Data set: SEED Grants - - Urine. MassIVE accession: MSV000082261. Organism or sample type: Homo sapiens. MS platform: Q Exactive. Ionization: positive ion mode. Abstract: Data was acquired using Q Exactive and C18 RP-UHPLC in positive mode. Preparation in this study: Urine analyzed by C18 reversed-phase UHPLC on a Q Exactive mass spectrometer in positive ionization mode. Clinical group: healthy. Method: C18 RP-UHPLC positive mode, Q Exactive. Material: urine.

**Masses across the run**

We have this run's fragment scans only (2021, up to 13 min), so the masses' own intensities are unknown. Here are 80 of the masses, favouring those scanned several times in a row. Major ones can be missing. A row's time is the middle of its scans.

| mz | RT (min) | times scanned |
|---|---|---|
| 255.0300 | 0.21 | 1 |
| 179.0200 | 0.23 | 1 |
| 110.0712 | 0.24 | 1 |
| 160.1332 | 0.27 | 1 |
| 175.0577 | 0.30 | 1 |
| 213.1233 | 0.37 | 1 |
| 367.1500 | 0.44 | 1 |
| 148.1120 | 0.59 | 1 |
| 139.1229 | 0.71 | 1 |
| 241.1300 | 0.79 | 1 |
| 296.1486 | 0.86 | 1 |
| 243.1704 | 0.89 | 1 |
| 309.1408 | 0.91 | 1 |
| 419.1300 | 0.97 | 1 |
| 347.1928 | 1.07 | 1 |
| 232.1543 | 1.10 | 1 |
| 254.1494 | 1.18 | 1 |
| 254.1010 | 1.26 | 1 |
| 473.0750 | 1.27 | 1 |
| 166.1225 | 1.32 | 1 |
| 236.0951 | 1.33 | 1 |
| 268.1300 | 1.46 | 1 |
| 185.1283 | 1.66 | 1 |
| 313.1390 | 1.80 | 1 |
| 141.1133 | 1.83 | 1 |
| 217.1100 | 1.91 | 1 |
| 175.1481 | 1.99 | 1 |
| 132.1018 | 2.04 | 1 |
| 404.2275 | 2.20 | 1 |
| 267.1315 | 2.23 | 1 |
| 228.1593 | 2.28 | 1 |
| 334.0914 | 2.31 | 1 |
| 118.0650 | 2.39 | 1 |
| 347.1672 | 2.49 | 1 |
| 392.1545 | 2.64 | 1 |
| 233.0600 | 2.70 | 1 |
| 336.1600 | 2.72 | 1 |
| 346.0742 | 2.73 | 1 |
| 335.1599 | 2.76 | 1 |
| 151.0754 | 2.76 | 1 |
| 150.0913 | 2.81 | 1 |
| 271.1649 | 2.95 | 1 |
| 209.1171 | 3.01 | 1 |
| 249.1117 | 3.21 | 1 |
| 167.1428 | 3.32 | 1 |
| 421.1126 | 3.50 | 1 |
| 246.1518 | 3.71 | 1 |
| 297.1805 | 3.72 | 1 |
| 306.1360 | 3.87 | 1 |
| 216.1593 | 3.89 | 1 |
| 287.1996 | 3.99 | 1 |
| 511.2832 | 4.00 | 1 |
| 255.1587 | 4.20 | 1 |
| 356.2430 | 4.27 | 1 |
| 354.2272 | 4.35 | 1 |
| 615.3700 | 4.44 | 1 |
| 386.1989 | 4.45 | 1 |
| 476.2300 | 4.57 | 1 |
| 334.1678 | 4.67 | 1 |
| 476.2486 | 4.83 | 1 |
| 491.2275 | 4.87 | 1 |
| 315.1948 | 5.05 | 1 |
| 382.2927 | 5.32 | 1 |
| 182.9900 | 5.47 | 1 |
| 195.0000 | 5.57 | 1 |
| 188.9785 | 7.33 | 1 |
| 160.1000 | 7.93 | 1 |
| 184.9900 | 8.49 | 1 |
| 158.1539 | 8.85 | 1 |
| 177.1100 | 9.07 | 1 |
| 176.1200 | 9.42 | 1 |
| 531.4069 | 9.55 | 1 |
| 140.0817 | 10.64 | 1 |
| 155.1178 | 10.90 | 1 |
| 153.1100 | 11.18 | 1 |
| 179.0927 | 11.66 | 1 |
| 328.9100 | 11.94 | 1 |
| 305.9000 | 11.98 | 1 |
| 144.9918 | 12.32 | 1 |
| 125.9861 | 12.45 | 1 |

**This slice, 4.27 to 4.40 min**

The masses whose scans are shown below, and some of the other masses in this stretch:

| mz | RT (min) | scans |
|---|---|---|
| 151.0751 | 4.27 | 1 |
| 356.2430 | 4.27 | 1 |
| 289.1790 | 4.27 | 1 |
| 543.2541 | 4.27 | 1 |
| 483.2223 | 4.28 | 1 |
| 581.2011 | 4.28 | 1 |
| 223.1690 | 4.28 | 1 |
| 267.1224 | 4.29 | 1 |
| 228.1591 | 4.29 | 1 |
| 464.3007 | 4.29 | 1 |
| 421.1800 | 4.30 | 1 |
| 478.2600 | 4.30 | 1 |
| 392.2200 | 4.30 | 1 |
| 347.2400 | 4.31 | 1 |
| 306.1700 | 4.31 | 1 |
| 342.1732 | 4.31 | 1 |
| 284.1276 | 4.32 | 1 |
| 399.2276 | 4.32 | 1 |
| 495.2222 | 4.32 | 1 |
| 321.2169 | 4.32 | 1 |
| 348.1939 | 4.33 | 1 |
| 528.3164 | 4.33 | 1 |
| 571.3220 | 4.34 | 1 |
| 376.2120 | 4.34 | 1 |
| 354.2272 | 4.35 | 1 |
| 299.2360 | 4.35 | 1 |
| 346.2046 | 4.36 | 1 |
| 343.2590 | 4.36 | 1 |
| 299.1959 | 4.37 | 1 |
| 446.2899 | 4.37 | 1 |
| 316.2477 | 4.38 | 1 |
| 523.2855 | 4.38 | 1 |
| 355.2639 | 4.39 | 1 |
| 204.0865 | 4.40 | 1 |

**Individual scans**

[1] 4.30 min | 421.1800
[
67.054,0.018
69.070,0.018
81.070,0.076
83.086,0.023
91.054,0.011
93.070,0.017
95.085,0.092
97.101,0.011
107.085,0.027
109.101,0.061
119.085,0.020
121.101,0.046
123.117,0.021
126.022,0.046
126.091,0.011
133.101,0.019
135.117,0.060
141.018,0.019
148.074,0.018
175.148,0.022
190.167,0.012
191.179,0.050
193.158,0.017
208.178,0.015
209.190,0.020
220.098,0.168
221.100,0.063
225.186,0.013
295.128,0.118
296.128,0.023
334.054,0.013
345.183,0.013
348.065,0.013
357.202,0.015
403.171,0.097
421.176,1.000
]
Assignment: Mass differences fit H2O to 403.171. Fragments with one fitting formula: 135.117 C10H15+, 133.101 C10H13+, 123.117 C9H15+, 121.101 C9H13+, 119.085 C9H11+, 109.101 C8H13+, 107.085 C8H11+, 97.101 C7H13+, 95.085 C7H11+, 93.070 C7H9+, 91.054 C7H7+, 83.086 C6H11+, 81.070 C6H9+, 69.070 C5H9+, 67.054 C5H7+.

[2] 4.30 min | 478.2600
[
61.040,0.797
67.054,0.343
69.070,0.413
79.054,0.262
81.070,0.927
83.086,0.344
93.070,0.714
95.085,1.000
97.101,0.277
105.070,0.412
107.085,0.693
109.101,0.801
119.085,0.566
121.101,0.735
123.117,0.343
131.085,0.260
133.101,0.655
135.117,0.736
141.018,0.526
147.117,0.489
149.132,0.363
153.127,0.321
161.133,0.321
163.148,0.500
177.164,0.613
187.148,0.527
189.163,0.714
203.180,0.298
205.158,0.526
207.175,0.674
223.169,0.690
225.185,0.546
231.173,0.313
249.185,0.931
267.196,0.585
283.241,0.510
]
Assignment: Fragments with one fitting formula: 163.148 C12H19+, 161.133 C12H17+, 149.132 C11H17+, 147.117 C11H15+, 135.117 C10H15+, 133.101 C10H13+, 131.085 C10H11+, 123.117 C9H15+, 121.101 C9H13+, 119.085 C9H11+, 109.101 C8H13+, 107.085 C8H11+, 105.070 C8H9+, 97.101 C7H13+, 95.085 C7H11+, 93.070 C7H9+, 83.086 C6H11+, 81.070 C6H9+, 79.054 C6H7+, 69.070 C5H9+, 67.054 C5H7+. Candidate ion formulas, none certain: C26H40NO5S+ 0.19; C29H36NO5+ 0.18.

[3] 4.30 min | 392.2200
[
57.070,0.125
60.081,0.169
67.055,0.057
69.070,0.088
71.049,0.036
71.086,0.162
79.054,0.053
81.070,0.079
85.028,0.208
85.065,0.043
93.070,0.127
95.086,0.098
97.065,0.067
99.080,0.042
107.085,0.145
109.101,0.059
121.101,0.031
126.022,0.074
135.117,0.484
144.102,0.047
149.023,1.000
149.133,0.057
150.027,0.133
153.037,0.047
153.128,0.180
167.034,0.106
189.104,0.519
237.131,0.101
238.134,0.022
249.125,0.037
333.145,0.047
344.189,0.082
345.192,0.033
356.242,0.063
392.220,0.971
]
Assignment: Fragments with one fitting formula: 153.128 C10H17O+, 149.133 C11H17+, 135.117 C10H15+, 109.101 C8H13+, 107.085 C8H11+, 95.086 C7H11+, 93.070 C7H9+, 85.028 C4H5O2+, 81.070 C6H9+, 79.054 C6H7+, 71.086 C5H11+, 69.070 C5H9+, 67.055 C5H7+, 60.081 C3H10N+, 57.070 C4H9+. Possible markers: 85.028 (the acylcarnitine marker).

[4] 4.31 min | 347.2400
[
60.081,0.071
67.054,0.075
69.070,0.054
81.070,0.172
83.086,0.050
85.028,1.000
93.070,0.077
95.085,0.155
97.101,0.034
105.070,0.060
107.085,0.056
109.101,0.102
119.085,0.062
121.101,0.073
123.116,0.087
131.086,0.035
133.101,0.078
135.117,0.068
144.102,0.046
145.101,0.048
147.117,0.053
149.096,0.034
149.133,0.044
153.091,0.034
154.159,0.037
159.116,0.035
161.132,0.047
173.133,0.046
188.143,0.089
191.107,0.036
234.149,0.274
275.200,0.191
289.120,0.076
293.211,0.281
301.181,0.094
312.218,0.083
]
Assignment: C18H35O6+; most likely C18H34O6 as [M+H]+. No structure assigned.
Assigned peaks: 67.054: C5H7+; 69.070: C5H9+; 81.070: C6H9+; 83.086: C6H11+; 85.028: C4H5O2+; 93.070: C7H9+; 95.085: C7H11+; 105.070: C8H9+; 107.085: C8H11+; 109.101: C8H13+; 119.085: C9H11+; 121.101: C9H13+; 123.116: C9H15+; 133.101: C10H13+; 135.117: C10H15+; 145.101: C11H13+; 147.117: C11H15+; 149.133: C11H17+; 161.132: C12H17+; 173.133: C13H17+; 275.200: C18H27O2+; 293.211: C18H29O3+ (3 H2O lost)

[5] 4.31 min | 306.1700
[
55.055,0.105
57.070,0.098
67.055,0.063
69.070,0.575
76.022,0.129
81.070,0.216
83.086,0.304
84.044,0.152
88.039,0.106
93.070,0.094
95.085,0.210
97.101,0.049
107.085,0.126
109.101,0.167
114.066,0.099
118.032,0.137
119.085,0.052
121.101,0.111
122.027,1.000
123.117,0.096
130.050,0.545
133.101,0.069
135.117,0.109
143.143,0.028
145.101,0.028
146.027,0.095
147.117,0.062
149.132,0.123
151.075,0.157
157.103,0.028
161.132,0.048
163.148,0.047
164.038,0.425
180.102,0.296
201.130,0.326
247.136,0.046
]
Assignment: Fragments with one fitting formula: 149.132 C11H17+, 147.117 C11H15+, 135.117 C10H15+, 133.101 C10H13+, 130.050 C5H8NO3+, 123.117 C9H15+, 121.101 C9H13+, 119.085 C9H11+, 114.066 C4H8N3O+, 109.101 C8H13+, 107.085 C8H11+, 95.085 C7H11+, 93.070 C7H9+, 88.039 C3H6NO2+, 84.044 C4H6NO+, 83.086 C6H11+, 81.070 C6H9+, 69.070 C5H9+, 67.055 C5H7+, 57.070 C4H9+, 55.055 C4H7+. Possible markers: 84.044 (glutamate or glutamine fragment).

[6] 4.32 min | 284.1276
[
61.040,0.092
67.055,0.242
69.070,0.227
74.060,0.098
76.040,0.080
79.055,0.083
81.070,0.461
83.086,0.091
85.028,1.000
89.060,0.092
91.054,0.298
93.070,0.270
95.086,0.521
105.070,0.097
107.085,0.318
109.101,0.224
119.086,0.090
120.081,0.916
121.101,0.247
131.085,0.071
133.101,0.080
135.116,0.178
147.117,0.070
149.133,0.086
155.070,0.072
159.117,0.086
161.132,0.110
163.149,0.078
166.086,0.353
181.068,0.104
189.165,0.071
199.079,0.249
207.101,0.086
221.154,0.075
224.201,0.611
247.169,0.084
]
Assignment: Tentatively O=C(Cc1ccccc1)NC(Cc1ccccc1)C(=O)O (C17H17NO3, [M+H]+).
Assigned peaks: 67.055: C5H7+; 69.070: C5H9+; 74.060: C3H8NO+; 76.040: C2H6NO2+; 79.055: C6H7+; 81.070: C6H9+; 83.086: C6H11+; 85.028: C4H5O2+ (C13H13NO lost); 91.054: C7H7+ (C10H11NO3 lost); 93.070: C7H9+ (C10H9NO3 lost); 95.086: C7H11+ (C10H7NO3 lost); 105.070: C8H9+ (C9H9NO3 lost); 107.085: C8H11+ (C9H7NO3 lost); 109.101: C8H13+ (C9H5NO3 lost); 119.086: C9H11+ (C8H7NO3 lost); 120.081: C8H10N+ (C9H8O3 lost); 121.101: C9H13+ (C8H5NO3 lost); 131.085: C10H11+ (C7H7NO3 lost); 133.101: C10H13+ (C7H5NO3 lost); 147.117: C11H15+ (C6H3NO3 lost); 155.070: C8H11O3+ (C9H7N lost); 159.117: C12H15+ (C5H3NO3 lost); 166.086: C9H12NO2+ (C8H6O lost); 207.101: C12H15O3+ (C5H3N lost)
Structure candidates for C17H17NO3 [M+H]+, most likely first: O=C(Cc1ccccc1)NC(Cc1ccccc1)C(=O)O, p=54%; CC=CC=CC=CC(=O)NC(=Cc1ccccc1)C(=O)O (in silico), p=3%; none of these, p=43%

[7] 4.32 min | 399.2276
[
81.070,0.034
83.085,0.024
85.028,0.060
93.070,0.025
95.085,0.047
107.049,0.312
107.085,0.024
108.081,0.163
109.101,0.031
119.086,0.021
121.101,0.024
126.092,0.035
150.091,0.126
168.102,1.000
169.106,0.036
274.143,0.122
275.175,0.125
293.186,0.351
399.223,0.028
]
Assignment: C23H31N2O4+; most likely C23H30N2O4 as [M+H]+. No structure assigned.
Assigned peaks: 85.028: C4H5O2+; 95.085: C7H11+; 107.049: C7H7O+; 108.081: C7H10N+; 150.091: C9H12NO+; 168.102: C9H14NO2+; 274.143: C16H20NO3+ (C7H11NO lost); 275.175: C16H23N2O2+ (C7H8O2 lost); 293.186: C16H25N2O3+ (C7H6O lost); 399.223: C23H31N2O4+ (precursor)

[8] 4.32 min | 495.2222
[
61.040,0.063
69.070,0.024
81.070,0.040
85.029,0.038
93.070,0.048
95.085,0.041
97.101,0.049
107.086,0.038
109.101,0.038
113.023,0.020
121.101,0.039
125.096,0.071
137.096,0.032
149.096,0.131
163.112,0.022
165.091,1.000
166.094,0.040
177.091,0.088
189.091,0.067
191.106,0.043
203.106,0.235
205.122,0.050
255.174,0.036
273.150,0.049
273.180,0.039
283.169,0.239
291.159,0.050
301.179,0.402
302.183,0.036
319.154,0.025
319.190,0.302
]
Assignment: Ion formula C25H35O10+; adduct and structure open.
Assigned peaks: 93.070: C7H9+; 95.085: C7H11+; 97.101: C7H13+; 125.096: C8H13O+; 149.096: C10H13O+; 165.091: C10H13O2+; 177.091: C11H13O2+; 189.091: C12H13O2+; 191.106: C12H15O2+; 203.106: C13H15O2+; 205.122: C13H17O2+; 283.169: C19H23O2+; 291.159: C17H23O4+; 301.179: C19H25O3+ (C6H10O7 lost); 319.190: C19H27O4+ (C6H8O6 lost)

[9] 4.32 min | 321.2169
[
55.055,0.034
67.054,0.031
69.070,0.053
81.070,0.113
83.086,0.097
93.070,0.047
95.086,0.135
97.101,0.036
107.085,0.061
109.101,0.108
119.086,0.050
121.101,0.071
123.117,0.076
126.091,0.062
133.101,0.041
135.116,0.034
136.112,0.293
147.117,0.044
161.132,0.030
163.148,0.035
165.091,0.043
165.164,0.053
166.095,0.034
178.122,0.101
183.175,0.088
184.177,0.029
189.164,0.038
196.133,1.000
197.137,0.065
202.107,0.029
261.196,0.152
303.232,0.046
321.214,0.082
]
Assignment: Tentative composition C18H29N2O3+. This scan alone may not settle the call.
Assigned peaks: 69.070: C5H9+; 81.070: C6H9+; 83.086: C6H11+; 93.070: C7H9+; 95.086: C7H11+; 107.085: C8H11+; 109.101: C8H13+; 119.086: C9H11+; 121.101: C9H13+; 123.117: C9H15+ (C9H14N2O3 lost); 126.091: C7H12NO+ (C11H17NO2 lost); 133.101: C10H13+ (C8H16N2O3 lost); 136.112: C9H14N+ (C9H15NO3 lost); 147.117: C11H15+ (C7H14N2O3 lost); 165.091: C10H13O2+ (C8H16N2O lost); 165.164: C12H21+ (C6H8N2O3 lost); 178.122: C11H16NO+ (C7H13NO2 lost); 183.175: C12H23O+ (C6H6N2O2 lost); 196.133: C11H18NO2+ (C7H11NO lost); 261.196: C16H25N2O+ (C2H4O2 lost); 321.214: C18H29N2O3+ (precursor)

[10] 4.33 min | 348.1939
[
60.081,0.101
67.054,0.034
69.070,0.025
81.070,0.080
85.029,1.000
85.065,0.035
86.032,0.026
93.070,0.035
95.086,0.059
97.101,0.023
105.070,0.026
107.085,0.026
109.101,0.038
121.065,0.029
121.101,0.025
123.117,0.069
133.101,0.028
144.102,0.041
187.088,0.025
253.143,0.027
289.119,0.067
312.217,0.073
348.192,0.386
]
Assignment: Tentative composition C18H26N3O4+.
Assigned peaks: 60.081: C3H10N+; 81.070: C6H9+; 85.029: C4H5O2+; 95.086: C7H11+; 123.117: C9H15+; 144.102: C7H14NO2+; 289.119: C15H17N2O4+ (C3H9N lost); 348.192: C18H26N3O4+ (precursor)

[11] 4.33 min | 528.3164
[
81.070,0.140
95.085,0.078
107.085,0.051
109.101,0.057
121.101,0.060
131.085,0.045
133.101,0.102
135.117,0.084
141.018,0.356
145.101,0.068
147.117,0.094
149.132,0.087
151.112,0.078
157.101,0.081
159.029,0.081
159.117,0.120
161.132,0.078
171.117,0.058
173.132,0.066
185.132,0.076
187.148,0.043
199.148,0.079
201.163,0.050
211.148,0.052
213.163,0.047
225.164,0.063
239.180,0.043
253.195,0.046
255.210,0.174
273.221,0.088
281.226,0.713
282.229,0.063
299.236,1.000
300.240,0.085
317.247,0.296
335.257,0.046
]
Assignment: C27H46NO9+; most likely C27H42O9 as [M+NH4]+. No structure assigned.
Assigned peaks: 81.070: C6H9+; 95.085: C7H11+; 107.085: C8H11+; 109.101: C8H13+; 121.101: C9H13+; 131.085: C10H11+; 133.101: C10H13+; 135.117: C10H15+; 141.018: C6H5O4+; 145.101: C11H13+; 147.117: C11H15+; 149.132: C11H17+; 151.112: C10H15O+; 157.101: C12H13+; 159.029: C6H7O5+; 159.117: C12H15+; 161.132: C12H17+; 171.117: C13H15+; 173.132: C13H17+; 185.132: C14H17+; 187.148: C14H19+; 199.148: C15H19+; 201.163: C15H21+; 211.148: C16H19+; 213.163: C16H21+; 225.164: C17H21+; 239.180: C18H23+; 253.195: C19H25+; 255.210: C19H27+; 273.221: C19H29O+; 281.226: C21H29+; 299.236: C21H31O+; 317.247: C21H33O2+; 335.257: C21H35O3+ (C6H11NO6 lost)

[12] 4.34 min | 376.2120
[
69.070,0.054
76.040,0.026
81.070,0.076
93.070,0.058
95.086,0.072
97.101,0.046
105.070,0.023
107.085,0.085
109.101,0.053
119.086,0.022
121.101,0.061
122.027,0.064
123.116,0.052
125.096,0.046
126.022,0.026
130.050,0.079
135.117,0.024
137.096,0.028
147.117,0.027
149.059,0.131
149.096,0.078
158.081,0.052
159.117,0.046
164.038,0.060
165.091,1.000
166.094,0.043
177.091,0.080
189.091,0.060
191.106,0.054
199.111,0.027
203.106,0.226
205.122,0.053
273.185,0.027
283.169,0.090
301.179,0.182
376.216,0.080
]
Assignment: Ion formula C21H30NO5+; adduct and structure open.
Assigned peaks: 69.070: C5H9+; 81.070: C6H9+; 93.070: C7H9+; 95.086: C7H11+; 97.101: C7H13+; 107.085: C8H11+; 109.101: C8H13+; 121.101: C9H13+; 123.116: C9H15+; 125.096: C8H13O+; 130.050: C5H8NO3+; 149.059: C9H9O2+; 149.096: C10H13O+; 158.081: C7H12NO3+; 159.117: C12H15+; 165.091: C10H13O2+; 177.091: C11H13O2+ (C10H17NO3 lost); 189.091: C12H13O2+ (C9H17NO3 lost); 191.106: C12H15O2+ (C9H15NO3 lost); 203.106: C13H15O2+ (C8H15NO3 lost); 205.122: C13H17O2+ (C8H13NO3 lost); 283.169: C19H23O2+ (C2H7NO3 lost); 301.179: C19H25O3+ (C2H5NO2 lost); 376.216: C21H30NO5+ (precursor)

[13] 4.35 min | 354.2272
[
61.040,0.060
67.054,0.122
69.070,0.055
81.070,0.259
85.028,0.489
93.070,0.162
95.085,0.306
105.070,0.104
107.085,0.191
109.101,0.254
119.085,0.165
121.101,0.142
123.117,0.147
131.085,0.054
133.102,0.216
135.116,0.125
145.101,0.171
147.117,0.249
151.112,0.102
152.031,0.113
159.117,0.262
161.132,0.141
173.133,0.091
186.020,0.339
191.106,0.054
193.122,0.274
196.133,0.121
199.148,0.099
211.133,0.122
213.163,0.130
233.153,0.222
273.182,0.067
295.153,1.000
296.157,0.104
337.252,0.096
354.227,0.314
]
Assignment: Ion formula C19H32NO5+; adduct and structure open.
Assigned peaks: 67.054: C5H7+; 69.070: C5H9+; 81.070: C6H9+; 85.028: C4H5O2+; 93.070: C7H9+; 95.085: C7H11+; 105.070: C8H9+; 107.085: C8H11+; 109.101: C8H13+; 119.085: C9H11+; 121.101: C9H13+; 123.117: C9H15+; 131.085: C10H11+; 133.102: C10H13+; 135.116: C10H15+; 145.101: C11H13+; 147.117: C11H15+; 151.112: C10H15O+; 159.117: C12H15+ (C7H17NO5 lost); 161.132: C12H17+ (C7H15NO5 lost); 173.133: C13H17+ (C6H15NO5 lost); 191.106: C12H15O2+ (C7H17NO3 lost); 193.122: C12H17O2+ (C7H15NO3 lost); 196.133: C11H18NO2+ (C8H14O3 lost); 211.133: C12H19O3+ (C7H13NO2 lost); 213.163: C16H21+; 233.153: C15H21O2+ (C4H11NO3 lost); 295.153: C16H23O5+ (C3H9N lost); 354.227: C19H32NO5+ (precursor)

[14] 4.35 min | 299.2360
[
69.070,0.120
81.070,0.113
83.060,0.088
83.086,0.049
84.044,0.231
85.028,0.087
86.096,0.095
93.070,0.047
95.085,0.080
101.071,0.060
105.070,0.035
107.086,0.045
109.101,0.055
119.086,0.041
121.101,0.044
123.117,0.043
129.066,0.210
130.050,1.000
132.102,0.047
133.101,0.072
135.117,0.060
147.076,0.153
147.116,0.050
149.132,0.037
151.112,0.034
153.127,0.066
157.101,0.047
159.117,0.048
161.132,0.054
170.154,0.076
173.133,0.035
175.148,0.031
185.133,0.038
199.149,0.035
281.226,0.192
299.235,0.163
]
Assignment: Ion formula C21H31O+; adduct and structure open. Another ion of the same compound would help confirm this. Much of the strong signal is not assigned to this ion.

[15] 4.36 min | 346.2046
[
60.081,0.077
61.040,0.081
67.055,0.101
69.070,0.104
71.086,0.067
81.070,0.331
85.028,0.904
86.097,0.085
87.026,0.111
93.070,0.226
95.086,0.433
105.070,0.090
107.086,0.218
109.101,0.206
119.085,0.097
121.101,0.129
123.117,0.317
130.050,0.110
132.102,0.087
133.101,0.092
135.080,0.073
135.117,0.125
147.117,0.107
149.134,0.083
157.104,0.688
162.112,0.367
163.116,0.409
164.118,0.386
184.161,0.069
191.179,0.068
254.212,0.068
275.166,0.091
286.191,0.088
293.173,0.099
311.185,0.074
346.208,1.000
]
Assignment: Candidate ion formulas, none certain: C17H32NO4S+ 0.63. Top candidate: [M+H]+ of C17H31NO4S. If C17H32NO4S+: fragment formulas: 275.166 C14H27O3S+, 254.212 C15H28NO2+, 191.179 C14H23+, 163.116 C8H19OS+, 162.112 C7H16NO3+, 157.104 C9H17S+, 147.117 C11H15+, 135.117 C10H15+, 135.080 C9H11O+, 133.101 C10H13+, 132.102 C6H14NO2+, 130.050 C5H8NO3+, 123.117 C9H15+, 121.101 C9H13+, 119.085 C9H11+, 109.101 C8H13+, 107.086 C8H11+, 105.070 C8H9+, 95.086 C7H11+, 93.070 C7H9+, 87.026 C4H7S+, 86.097 C5H12N+, 85.028 C4H5O2+, 81.070 C6H9+, 71.086 C5H11+, 69.070 C5H9+, 67.055 C5H7+, 60.081 C3H10N+.

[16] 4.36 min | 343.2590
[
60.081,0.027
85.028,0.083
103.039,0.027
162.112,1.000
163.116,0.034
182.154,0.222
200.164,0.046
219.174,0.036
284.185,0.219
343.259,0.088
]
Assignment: Tentative composition C18H35N2O4+.
Assigned peaks: 85.028: C4H5O2+; 162.112: C7H16NO3+ (C11H19NO lost); 182.154: C11H20NO+ (C7H15NO3 lost); 200.164: C11H22NO2+ (C7H13NO2 lost); 284.185: C15H26NO4+ (C3H9N lost); 343.259: C18H35N2O4+ (precursor)

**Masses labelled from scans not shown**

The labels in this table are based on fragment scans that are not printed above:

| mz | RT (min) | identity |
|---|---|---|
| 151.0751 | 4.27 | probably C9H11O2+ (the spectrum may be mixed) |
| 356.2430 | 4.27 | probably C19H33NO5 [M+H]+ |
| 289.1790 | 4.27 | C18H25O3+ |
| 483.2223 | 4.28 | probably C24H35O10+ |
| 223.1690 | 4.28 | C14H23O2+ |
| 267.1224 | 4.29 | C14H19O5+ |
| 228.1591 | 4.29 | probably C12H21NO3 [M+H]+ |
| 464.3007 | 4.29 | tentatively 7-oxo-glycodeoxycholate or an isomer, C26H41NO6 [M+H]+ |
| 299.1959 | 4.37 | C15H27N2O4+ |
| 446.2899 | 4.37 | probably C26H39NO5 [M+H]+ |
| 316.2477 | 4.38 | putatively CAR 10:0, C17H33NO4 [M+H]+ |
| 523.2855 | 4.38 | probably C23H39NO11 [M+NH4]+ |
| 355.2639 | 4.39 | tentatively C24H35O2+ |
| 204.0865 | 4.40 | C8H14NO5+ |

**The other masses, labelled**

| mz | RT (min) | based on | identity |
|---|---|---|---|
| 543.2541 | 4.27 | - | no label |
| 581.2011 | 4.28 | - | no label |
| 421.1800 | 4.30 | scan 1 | no label |
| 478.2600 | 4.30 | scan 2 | no label |
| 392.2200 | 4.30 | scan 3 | no label |
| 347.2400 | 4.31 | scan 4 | probably C18H34O6 [M+H]+ |
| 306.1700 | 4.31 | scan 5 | no label |
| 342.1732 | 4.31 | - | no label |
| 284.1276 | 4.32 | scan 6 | tentatively O=C(Cc1ccccc1)NC(Cc1ccccc1)C(=O)O, C17H17NO3 [M+H]+ |
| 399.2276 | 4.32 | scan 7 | probably C23H30N2O4 [M+H]+ |
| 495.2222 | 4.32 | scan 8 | C25H35O10+ |
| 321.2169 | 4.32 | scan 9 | tentatively C18H29N2O3+ |
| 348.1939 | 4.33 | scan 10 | tentatively C18H26N3O4+ |
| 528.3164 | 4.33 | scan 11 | probably C27H42O9 [M+NH4]+ |
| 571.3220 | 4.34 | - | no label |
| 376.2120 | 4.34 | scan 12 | C21H30NO5+ |
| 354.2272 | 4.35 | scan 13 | C19H32NO5+ |
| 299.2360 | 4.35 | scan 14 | probably C21H31O+ (the spectrum may be mixed) |
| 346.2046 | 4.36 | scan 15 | no label |
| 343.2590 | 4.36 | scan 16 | tentatively C18H35N2O4+ |